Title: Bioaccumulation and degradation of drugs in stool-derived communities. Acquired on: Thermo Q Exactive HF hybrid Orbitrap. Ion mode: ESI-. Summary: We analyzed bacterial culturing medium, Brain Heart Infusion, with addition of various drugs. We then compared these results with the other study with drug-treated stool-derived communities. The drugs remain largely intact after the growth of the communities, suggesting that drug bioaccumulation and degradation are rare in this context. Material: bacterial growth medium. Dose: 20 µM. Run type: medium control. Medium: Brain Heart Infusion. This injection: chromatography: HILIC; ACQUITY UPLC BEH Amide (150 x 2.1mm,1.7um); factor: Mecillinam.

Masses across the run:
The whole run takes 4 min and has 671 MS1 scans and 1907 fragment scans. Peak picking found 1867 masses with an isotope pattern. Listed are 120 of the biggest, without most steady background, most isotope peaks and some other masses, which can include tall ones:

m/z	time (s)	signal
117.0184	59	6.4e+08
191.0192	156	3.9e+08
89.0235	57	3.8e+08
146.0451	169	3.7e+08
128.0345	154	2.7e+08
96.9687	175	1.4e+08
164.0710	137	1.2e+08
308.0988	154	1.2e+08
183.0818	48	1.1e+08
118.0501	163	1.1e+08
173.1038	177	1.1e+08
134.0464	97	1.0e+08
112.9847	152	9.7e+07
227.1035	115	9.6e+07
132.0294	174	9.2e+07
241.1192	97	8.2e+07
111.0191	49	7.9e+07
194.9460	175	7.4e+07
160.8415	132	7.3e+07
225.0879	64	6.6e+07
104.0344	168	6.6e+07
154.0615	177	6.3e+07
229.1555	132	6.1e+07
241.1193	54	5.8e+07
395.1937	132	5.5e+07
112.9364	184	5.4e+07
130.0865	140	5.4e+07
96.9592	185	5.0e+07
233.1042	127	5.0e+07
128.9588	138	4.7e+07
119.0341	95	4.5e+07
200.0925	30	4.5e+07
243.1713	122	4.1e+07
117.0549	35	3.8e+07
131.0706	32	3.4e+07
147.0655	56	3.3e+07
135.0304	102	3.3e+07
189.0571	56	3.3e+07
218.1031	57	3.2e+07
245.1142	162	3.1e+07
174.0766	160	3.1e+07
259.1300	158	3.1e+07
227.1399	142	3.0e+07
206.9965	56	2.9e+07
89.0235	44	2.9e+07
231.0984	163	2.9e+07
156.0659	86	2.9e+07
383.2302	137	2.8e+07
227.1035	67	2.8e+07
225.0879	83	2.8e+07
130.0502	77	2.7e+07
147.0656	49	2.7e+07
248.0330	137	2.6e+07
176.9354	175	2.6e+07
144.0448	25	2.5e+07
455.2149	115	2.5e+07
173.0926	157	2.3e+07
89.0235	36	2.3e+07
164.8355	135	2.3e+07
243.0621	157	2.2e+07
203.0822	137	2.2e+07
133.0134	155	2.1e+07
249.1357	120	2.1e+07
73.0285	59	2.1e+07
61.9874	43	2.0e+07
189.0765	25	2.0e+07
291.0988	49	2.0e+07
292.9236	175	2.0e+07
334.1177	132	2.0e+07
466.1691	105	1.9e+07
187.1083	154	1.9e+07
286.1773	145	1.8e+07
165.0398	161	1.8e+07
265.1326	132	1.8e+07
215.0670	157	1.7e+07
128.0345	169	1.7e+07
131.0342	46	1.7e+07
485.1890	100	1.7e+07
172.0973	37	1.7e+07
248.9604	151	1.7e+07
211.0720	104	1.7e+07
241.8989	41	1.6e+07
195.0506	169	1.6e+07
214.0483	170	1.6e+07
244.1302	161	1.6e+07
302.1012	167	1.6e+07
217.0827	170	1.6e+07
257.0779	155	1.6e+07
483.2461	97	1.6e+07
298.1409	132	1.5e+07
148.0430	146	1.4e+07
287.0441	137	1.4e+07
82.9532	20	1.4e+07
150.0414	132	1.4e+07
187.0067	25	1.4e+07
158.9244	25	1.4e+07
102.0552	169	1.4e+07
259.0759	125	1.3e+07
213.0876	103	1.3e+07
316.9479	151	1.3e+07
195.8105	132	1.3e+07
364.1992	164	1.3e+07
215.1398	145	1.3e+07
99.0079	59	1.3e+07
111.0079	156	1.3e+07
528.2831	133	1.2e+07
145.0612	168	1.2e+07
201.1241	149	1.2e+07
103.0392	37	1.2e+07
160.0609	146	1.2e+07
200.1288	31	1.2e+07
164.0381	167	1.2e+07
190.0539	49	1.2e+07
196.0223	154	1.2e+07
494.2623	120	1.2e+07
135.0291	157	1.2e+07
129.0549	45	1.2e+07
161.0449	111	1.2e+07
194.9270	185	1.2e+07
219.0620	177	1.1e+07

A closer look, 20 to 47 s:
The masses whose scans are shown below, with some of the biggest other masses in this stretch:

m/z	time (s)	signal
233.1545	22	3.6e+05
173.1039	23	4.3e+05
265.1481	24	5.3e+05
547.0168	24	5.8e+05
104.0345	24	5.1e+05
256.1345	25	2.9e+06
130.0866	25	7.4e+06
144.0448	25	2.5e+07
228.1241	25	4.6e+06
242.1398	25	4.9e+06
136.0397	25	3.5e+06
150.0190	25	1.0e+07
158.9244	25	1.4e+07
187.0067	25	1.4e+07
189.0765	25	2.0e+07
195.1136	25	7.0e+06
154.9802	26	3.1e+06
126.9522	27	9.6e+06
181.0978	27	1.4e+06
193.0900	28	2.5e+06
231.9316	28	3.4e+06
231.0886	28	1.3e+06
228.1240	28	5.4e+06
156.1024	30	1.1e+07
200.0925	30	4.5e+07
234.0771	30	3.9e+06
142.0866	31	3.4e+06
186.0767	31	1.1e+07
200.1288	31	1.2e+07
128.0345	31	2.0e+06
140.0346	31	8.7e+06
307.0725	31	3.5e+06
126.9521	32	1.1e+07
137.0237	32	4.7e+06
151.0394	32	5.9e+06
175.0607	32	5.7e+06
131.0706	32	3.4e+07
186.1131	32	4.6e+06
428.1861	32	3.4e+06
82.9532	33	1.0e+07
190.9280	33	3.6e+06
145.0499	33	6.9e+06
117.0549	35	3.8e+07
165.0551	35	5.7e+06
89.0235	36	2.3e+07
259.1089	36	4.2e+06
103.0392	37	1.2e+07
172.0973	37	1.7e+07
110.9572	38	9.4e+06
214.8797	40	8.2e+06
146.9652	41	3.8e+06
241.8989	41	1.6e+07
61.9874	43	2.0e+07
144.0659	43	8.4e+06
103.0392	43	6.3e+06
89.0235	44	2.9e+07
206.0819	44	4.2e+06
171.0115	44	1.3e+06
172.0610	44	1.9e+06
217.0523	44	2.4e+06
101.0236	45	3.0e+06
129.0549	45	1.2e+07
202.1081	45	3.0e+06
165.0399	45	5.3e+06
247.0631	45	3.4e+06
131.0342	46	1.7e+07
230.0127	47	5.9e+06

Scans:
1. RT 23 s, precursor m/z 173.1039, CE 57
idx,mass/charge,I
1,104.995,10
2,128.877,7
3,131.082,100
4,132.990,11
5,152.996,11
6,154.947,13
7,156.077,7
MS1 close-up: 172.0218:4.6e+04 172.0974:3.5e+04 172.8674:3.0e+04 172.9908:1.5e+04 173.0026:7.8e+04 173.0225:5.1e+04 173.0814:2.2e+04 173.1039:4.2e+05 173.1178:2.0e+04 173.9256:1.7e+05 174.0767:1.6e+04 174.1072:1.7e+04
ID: Assigned product ions: 156.077 C6H10N3O2-, 131.082 C5H11N2O2-. [M-H]- of C6H14N4O2; best candidate, uncertain: Arginine, NC(N)=NCCCC(N)C(=O)O. (p = 0.65). Likely class: Carboxylic acids and derivatives.
Ranked candidates for C6H14N4O2 [M-H]-: Arginine, NC(N)=NCCCC(N)C(=O)O, p=65%; something else, p=35%

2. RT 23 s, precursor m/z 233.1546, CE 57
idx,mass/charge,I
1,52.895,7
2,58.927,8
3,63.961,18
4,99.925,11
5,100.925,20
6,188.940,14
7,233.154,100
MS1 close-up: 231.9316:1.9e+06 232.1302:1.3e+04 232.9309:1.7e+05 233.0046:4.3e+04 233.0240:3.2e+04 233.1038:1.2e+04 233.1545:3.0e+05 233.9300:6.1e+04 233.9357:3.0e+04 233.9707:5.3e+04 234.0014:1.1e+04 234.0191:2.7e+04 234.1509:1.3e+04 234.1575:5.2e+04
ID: Reads as inorganic or metal-containing ion. (p = 0.80)

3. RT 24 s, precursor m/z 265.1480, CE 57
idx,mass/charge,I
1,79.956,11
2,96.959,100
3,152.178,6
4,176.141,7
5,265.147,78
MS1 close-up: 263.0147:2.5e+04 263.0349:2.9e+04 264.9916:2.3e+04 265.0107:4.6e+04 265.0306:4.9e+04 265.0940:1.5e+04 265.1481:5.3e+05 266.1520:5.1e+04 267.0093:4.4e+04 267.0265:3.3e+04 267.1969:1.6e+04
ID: C12H25O4S-; most likely C12H26O4S as [M-H]-. No structure assigned. (p = 0.85) Likely class: Organic sulfuric acids and derivatives.

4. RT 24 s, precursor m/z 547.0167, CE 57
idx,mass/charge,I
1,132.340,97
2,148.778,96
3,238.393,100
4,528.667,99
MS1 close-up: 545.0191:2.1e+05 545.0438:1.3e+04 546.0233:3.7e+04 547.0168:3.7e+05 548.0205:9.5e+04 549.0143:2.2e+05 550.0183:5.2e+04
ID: Tentative composition C20H19O14S2-. This ion alone may not settle the call. Much of the strong signal is not assigned to this ion.

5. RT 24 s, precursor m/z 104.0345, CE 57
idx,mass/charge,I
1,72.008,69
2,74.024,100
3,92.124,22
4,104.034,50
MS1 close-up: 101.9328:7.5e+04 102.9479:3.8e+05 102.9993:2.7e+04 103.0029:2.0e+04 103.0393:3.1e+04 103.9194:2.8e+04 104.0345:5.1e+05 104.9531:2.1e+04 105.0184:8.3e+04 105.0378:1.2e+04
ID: Neutral losses: CH2O to 74.024, CH4O to 72.008. [M-H]- of C3H7NO3; best candidate, uncertain: SERINE, NC(CO)C(=O)O. This scan alone may not settle the call. (p = 0.69).
Ranked candidates for C3H7NO3 [M-H]-: SERINE, NC(CO)C(=O)O, p=69%; 2,3-dihydroxypropanamide, NC(=O)C(O)CO, p=8%; something else, p=23%

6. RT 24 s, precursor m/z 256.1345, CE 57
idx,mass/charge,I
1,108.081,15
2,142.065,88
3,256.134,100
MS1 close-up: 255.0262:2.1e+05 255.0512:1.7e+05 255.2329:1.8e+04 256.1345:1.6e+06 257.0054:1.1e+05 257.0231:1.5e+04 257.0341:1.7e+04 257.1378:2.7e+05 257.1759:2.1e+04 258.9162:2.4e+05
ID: Peaks explained: 142.065 C10H8N-, 108.081 C7H10N-. Tentative composition C16H18NO2-. (p = 0.78)

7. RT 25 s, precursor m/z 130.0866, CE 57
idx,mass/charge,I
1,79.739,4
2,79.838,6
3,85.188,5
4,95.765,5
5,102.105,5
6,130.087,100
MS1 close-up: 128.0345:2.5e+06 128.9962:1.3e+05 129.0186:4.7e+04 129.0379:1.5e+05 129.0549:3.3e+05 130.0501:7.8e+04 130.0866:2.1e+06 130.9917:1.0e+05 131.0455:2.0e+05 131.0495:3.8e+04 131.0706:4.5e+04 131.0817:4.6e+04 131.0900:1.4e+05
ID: Tentative composition C6H12NO2-. This scan alone may not settle the call.

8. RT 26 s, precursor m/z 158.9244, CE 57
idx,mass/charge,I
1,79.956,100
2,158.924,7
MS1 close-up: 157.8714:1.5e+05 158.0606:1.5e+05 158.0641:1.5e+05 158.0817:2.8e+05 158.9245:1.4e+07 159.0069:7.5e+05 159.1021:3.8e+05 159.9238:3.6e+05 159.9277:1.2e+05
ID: Likely (sulfodisulfanyl)methane, CSSS(=O)(=O)O (CH4O3S3, [M-H]-). (p = 0.74).
Ranked candidates for CH4O3S3 [M-H]-: (sulfodisulfanyl)methane, CSSS(=O)(=O)O, p=74%; something else, p=26%

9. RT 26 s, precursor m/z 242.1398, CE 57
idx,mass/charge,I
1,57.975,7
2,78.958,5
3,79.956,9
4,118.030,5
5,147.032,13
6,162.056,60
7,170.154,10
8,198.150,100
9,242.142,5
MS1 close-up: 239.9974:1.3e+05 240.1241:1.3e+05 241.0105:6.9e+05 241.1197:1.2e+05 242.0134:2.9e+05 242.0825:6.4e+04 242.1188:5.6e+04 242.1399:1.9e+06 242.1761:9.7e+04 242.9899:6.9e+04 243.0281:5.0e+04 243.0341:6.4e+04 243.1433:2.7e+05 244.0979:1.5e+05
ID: Neutral losses: CO2 to 198.150. Peaks explained: 198.150 C11H20NO2-, 170.154 C10H20NO-, 162.056 C9H8NO2-. Tentative composition C12H20NO4-. (p = 0.56)

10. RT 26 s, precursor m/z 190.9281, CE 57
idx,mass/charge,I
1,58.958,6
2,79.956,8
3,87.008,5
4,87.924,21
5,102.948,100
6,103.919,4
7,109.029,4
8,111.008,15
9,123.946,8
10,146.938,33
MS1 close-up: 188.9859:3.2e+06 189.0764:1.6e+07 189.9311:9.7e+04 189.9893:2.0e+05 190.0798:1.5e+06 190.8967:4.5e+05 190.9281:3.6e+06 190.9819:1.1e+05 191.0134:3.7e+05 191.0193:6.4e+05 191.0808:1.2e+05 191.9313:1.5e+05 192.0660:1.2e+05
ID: Reads as inorganic or metal-containing ion. (p = 0.80)

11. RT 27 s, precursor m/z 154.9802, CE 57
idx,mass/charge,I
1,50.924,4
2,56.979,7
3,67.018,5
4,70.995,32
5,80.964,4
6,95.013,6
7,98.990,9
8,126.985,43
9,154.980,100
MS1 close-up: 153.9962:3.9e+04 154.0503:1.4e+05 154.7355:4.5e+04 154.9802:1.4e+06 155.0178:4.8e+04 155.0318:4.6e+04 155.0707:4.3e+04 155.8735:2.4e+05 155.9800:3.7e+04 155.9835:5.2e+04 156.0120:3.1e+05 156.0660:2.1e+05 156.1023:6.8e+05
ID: Neutral losses: CO to 126.985. Peaks explained: 126.985 C5H3O2S-, 70.995 C3H3S-. C6H3O3S-; most likely C6H4O3S as [M-H]-. No structure assigned. (p = 0.76).
Ranked candidates for C6H4O3S [M-H]-: 2-hydroxy-6-sulfanylcyclohexa-2,5-diene-1,4-dione, O=C1C=C(O)C(=O)C(S)=C1, p=19%; 2-hydroxy-3-sulfanylcyclohexa-2,5-diene-1,4-dione, O=C1C=CC(=O)C(S)=C1O, p=19%; thieno[3,2-b]furan-2,5-diol, Oc1cc2sc(O)cc2o1, p=4%; something else, p=58%

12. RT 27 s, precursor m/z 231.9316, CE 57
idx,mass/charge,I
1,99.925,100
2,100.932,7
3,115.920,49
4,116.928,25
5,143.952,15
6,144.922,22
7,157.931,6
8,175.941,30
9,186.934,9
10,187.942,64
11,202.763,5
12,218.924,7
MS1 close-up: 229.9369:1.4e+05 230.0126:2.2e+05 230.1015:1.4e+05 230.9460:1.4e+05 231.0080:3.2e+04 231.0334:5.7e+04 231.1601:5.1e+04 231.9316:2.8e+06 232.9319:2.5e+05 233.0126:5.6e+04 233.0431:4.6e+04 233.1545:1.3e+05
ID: Reads as inorganic or metal-containing ion. (p = 0.80)

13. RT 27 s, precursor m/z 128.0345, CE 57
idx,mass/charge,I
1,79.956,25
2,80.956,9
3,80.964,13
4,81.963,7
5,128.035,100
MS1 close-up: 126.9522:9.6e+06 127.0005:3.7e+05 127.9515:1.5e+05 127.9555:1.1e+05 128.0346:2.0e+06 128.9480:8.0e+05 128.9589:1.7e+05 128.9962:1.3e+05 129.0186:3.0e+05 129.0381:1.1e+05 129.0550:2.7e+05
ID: Tentative composition C5H6NO3-.

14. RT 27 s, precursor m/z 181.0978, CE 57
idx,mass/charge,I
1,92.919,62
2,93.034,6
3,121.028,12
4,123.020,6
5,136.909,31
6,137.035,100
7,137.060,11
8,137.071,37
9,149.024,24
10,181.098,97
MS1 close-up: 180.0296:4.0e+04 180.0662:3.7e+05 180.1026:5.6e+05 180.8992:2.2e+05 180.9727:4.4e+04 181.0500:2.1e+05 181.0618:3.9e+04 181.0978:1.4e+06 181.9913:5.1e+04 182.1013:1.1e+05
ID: Assigned ions: 137.071 C7H9N2O-, 137.035 C6H5N2O2-, 121.028 C7H5O2-. C9H13N2O2-; most likely C9H14N2O2 as [M-H]-. No structure assigned. (p = 0.75).
Ranked candidates for C9H14N2O2 [M-H]-: 5-pentan-2-yl-1H-pyrimidine-2,4-dione, CCCC(C)c1c[nH]c(=O)[nH]c1=O, p=26%; CCC1(CC)C(=O)NC(=O)N=C1C (in silico), p=7%; 6-methyl-5-(2-methylpropyl)-1H-pyrimidine-2,4-dione, Cc1[nH]c(=O)[nH]c(=O)c1CC(C)C, p=5%; 5,5-diethyl-2-methyl-1H-pyrimidine-4,6-dione, CCC1(CC)C(=O)N=C(C)NC1=O, p=3%; something else, p=59%

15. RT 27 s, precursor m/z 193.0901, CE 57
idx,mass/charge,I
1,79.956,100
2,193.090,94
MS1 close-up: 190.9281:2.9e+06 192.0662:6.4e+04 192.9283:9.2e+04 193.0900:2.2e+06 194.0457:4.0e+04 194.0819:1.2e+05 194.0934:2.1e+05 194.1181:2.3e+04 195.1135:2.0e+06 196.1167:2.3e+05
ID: [M-H]- of C8H18O3S; best candidate, uncertain: octane-1-sulfonic acid, CCCCCCCCS(=O)(=O)O. (p = 0.69). Likely class: Organic sulfonic acids and derivatives.
Ranked candidates for C8H18O3S [M-H]-: octane-1-sulfonic acid, CCCCCCCCS(=O)(=O)O, p=69%; something else, p=31%

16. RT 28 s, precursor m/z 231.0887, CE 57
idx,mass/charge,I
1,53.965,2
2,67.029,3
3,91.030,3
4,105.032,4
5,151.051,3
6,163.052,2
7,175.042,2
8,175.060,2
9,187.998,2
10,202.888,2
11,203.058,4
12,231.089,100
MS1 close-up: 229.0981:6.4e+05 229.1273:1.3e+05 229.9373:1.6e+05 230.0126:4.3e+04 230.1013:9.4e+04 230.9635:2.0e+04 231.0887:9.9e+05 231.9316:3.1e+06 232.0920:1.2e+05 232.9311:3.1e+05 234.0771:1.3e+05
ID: Neutral losses: C2H4 to 203.058. Tentative composition C11H11N4O2-. (p = 0.83).
Ranked candidates for C11H12N4O2 [M-H]-: O=C1NC(=Cc2c[nH]cn2)C(=O)N2CCCC12 (in silico), p=20%; something else, p=80%

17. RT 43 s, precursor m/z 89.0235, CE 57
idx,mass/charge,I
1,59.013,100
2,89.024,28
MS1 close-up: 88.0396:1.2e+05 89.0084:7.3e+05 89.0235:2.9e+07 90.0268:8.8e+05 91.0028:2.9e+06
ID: Neutral losses: CH2O to 59.013. Tentative composition C3H5O3-. May be an in-source fragment. (p = 0.74)

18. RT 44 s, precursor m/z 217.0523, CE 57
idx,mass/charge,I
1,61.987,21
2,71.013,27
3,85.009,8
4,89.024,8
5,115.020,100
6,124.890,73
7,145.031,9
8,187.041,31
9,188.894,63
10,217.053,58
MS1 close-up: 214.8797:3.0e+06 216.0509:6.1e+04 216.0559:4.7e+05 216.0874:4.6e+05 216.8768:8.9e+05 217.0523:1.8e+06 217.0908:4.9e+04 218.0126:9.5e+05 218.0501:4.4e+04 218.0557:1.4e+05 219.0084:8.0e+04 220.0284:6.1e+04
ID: Neutral losses: CH2O to 187.041.

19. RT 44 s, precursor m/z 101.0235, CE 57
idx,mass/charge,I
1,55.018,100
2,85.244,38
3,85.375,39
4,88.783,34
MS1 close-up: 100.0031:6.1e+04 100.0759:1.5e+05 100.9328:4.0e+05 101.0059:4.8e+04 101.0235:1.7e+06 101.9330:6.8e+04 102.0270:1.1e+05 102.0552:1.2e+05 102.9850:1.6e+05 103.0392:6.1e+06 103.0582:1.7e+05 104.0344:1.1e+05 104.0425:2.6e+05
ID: Neutral losses: CH2O2 to 55.018. Tentative composition C4H5O3-. This scan alone may not settle the call.

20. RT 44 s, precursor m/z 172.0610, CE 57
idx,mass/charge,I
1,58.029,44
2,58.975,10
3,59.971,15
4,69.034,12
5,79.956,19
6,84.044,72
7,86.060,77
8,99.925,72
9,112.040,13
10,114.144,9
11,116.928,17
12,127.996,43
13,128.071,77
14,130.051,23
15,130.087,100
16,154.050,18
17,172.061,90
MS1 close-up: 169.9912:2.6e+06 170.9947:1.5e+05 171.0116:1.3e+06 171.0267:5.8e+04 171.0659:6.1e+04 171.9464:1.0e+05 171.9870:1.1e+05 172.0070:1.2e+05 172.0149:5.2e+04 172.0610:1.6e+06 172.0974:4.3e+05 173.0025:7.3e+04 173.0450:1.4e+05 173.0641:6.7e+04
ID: Neutral losses: H2O to 154.050, C2H2O to 130.051, CO2 to 128.071, C3H2O3 to 86.060. Fragments: 154.050 C7H8NO3-, 130.051 C5H8NO3-, 128.071 C6H10NO2-, 86.060 C4H8NO-, 84.044 C4H6NO-, 58.029 C2H4NO-. The ion is C7H10NO4-. (p = 1.00)

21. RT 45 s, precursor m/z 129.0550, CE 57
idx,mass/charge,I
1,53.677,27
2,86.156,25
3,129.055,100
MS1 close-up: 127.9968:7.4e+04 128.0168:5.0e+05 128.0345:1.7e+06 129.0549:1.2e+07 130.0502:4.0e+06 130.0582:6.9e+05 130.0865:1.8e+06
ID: Tentative composition C6H9O3-. This scan alone may not settle the call.

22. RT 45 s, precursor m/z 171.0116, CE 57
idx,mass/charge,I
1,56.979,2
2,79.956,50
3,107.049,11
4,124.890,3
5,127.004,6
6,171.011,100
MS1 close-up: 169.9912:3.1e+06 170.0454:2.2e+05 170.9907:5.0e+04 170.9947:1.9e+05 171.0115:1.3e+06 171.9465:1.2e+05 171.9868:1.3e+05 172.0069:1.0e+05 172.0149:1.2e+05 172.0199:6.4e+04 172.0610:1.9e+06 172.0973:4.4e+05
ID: Fragment formulas: 107.049 C7H7O-, 56.979 C2HS-. [M-H]- of C7H8O3S; best candidate, uncertain: p-Toluenesulfonic acid, Cc1ccc(S(=O)(=O)O)cc1. (p = 0.50). Likely class: Benzene and substituted derivatives.
Ranked candidates for C7H8O3S [M-H]-: p-Toluenesulfonic acid, Cc1ccc(S(=O)(=O)O)cc1, p=50%; 2-Methylbenzenesulfonic acid, Cc1ccccc1S(=O)(=O)O, p=26%; 3-methylbenzenesulfonic acid, Cc1cccc(S(=O)(=O)O)c1, p=6%; cyclohexa-2,5-dien-1-ylidenemethanesulfonic acid, O=S(=O)(O)C=C1C=CCC=C1, p=5%; something else, p=13%

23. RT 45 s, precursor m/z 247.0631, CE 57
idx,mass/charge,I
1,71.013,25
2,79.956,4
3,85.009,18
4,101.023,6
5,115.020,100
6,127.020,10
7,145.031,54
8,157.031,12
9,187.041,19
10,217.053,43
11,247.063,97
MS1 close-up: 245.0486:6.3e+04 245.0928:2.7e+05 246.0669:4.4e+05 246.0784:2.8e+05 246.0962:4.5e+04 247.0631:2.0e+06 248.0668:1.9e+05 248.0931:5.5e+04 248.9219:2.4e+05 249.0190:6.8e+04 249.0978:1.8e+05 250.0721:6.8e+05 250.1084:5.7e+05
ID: Neutral losses: CH2O to 217.053, C2H4O2 to 187.041, C5H8O4 to 115.020, C6H10O5 to 85.009. Candidate ion formulas, none certain: C10H15O5S-, score 0.25.

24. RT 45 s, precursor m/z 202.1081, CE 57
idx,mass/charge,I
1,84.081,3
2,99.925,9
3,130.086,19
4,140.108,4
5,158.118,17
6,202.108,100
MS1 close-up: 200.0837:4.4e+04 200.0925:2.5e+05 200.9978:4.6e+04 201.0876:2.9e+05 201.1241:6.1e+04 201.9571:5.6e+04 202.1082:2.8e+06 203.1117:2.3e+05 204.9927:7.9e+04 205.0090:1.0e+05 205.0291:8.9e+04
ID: Neutral losses: CO2 to 158.118. Assigned ions: 158.118 C8H16NO2-, 140.108 C8H14NO-, 130.086 C6H12NO2-. C9H16NO4-; most likely C9H17NO4 as [M-H]-. No structure assigned. (p = 0.90). Likely class: Carboxylic acids and derivatives.
Ranked candidates for C9H17NO4 [M-H]-: N-Lactoyl-leucine (N-Lac-Leu), CC(C)CC(NC(=O)C(C)O)C(=O)O, p=16%; something else, p=84%

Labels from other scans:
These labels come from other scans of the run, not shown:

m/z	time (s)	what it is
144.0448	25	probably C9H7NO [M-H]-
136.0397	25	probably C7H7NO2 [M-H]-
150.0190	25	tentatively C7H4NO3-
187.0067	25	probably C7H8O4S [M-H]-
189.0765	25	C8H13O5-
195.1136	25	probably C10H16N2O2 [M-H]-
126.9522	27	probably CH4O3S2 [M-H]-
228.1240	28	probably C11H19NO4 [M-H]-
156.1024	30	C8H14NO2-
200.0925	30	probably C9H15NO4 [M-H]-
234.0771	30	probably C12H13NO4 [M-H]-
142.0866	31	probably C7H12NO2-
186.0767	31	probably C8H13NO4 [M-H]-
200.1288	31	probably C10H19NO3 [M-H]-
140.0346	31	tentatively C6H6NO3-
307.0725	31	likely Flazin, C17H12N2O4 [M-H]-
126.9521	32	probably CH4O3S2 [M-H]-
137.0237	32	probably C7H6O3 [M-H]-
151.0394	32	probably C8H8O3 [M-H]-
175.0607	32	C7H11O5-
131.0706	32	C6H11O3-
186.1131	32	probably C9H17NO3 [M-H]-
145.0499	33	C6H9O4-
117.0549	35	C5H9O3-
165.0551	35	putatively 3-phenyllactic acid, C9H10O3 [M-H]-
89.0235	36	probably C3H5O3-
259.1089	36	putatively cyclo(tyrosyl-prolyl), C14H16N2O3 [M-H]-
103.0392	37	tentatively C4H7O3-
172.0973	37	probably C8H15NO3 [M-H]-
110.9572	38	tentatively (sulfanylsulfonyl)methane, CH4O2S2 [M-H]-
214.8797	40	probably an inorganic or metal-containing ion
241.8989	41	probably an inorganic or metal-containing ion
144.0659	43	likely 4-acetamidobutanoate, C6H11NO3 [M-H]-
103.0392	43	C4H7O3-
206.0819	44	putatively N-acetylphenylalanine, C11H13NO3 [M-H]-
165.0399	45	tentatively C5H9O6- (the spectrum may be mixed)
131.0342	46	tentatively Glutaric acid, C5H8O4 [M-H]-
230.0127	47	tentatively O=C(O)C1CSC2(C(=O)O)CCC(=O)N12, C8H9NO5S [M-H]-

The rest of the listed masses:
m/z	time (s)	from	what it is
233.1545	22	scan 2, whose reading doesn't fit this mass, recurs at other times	unassigned (perhaps background, or a peak's tail)
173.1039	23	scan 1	tentatively Arginine, C6H14N4O2 [M-H]-
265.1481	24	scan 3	probably C12H26O4S [M-H]-
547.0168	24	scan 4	tentatively C20H19O14S2- (the spectrum may be mixed)
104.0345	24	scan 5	tentatively SERINE, C3H7NO3 [M-H]-
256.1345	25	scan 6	tentatively C16H18NO2-
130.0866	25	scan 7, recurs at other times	tentatively C6H12NO2- (perhaps background, or a peak's tail)
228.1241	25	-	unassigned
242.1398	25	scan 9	tentatively C12H20NO4-
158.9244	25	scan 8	likely (sulfodisulfanyl)methane, CH4O3S3 [M-H]-
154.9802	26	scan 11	probably C6H4O3S [M-H]-
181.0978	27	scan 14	probably C9H14N2O2 [M-H]-
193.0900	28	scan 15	tentatively octane-1-sulfonic acid, C8H18O3S [M-H]-, usually a lab contaminant
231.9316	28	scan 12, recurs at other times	probably an inorganic or metal-containing ion (perhaps background, or a peak's tail)
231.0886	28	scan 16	tentatively C11H11N4O2-
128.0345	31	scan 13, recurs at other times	tentatively C5H6NO3- (perhaps background, or a peak's tail)
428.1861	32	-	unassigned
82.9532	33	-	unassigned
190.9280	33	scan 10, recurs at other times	probably an inorganic or metal-containing ion (perhaps background, or a peak's tail)
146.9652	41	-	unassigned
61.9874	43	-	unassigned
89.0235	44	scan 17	tentatively C3H5O3-
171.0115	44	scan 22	tentatively p-Toluenesulfonic acid, C7H8O3S [M-H]-, usually a lab contaminant
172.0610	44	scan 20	C7H10NO4-
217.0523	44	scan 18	unassigned
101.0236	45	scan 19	tentatively C4H5O3-
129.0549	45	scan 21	tentatively C6H9O3-
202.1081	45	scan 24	probably C9H17NO4 [M-H]-
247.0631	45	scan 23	unassigned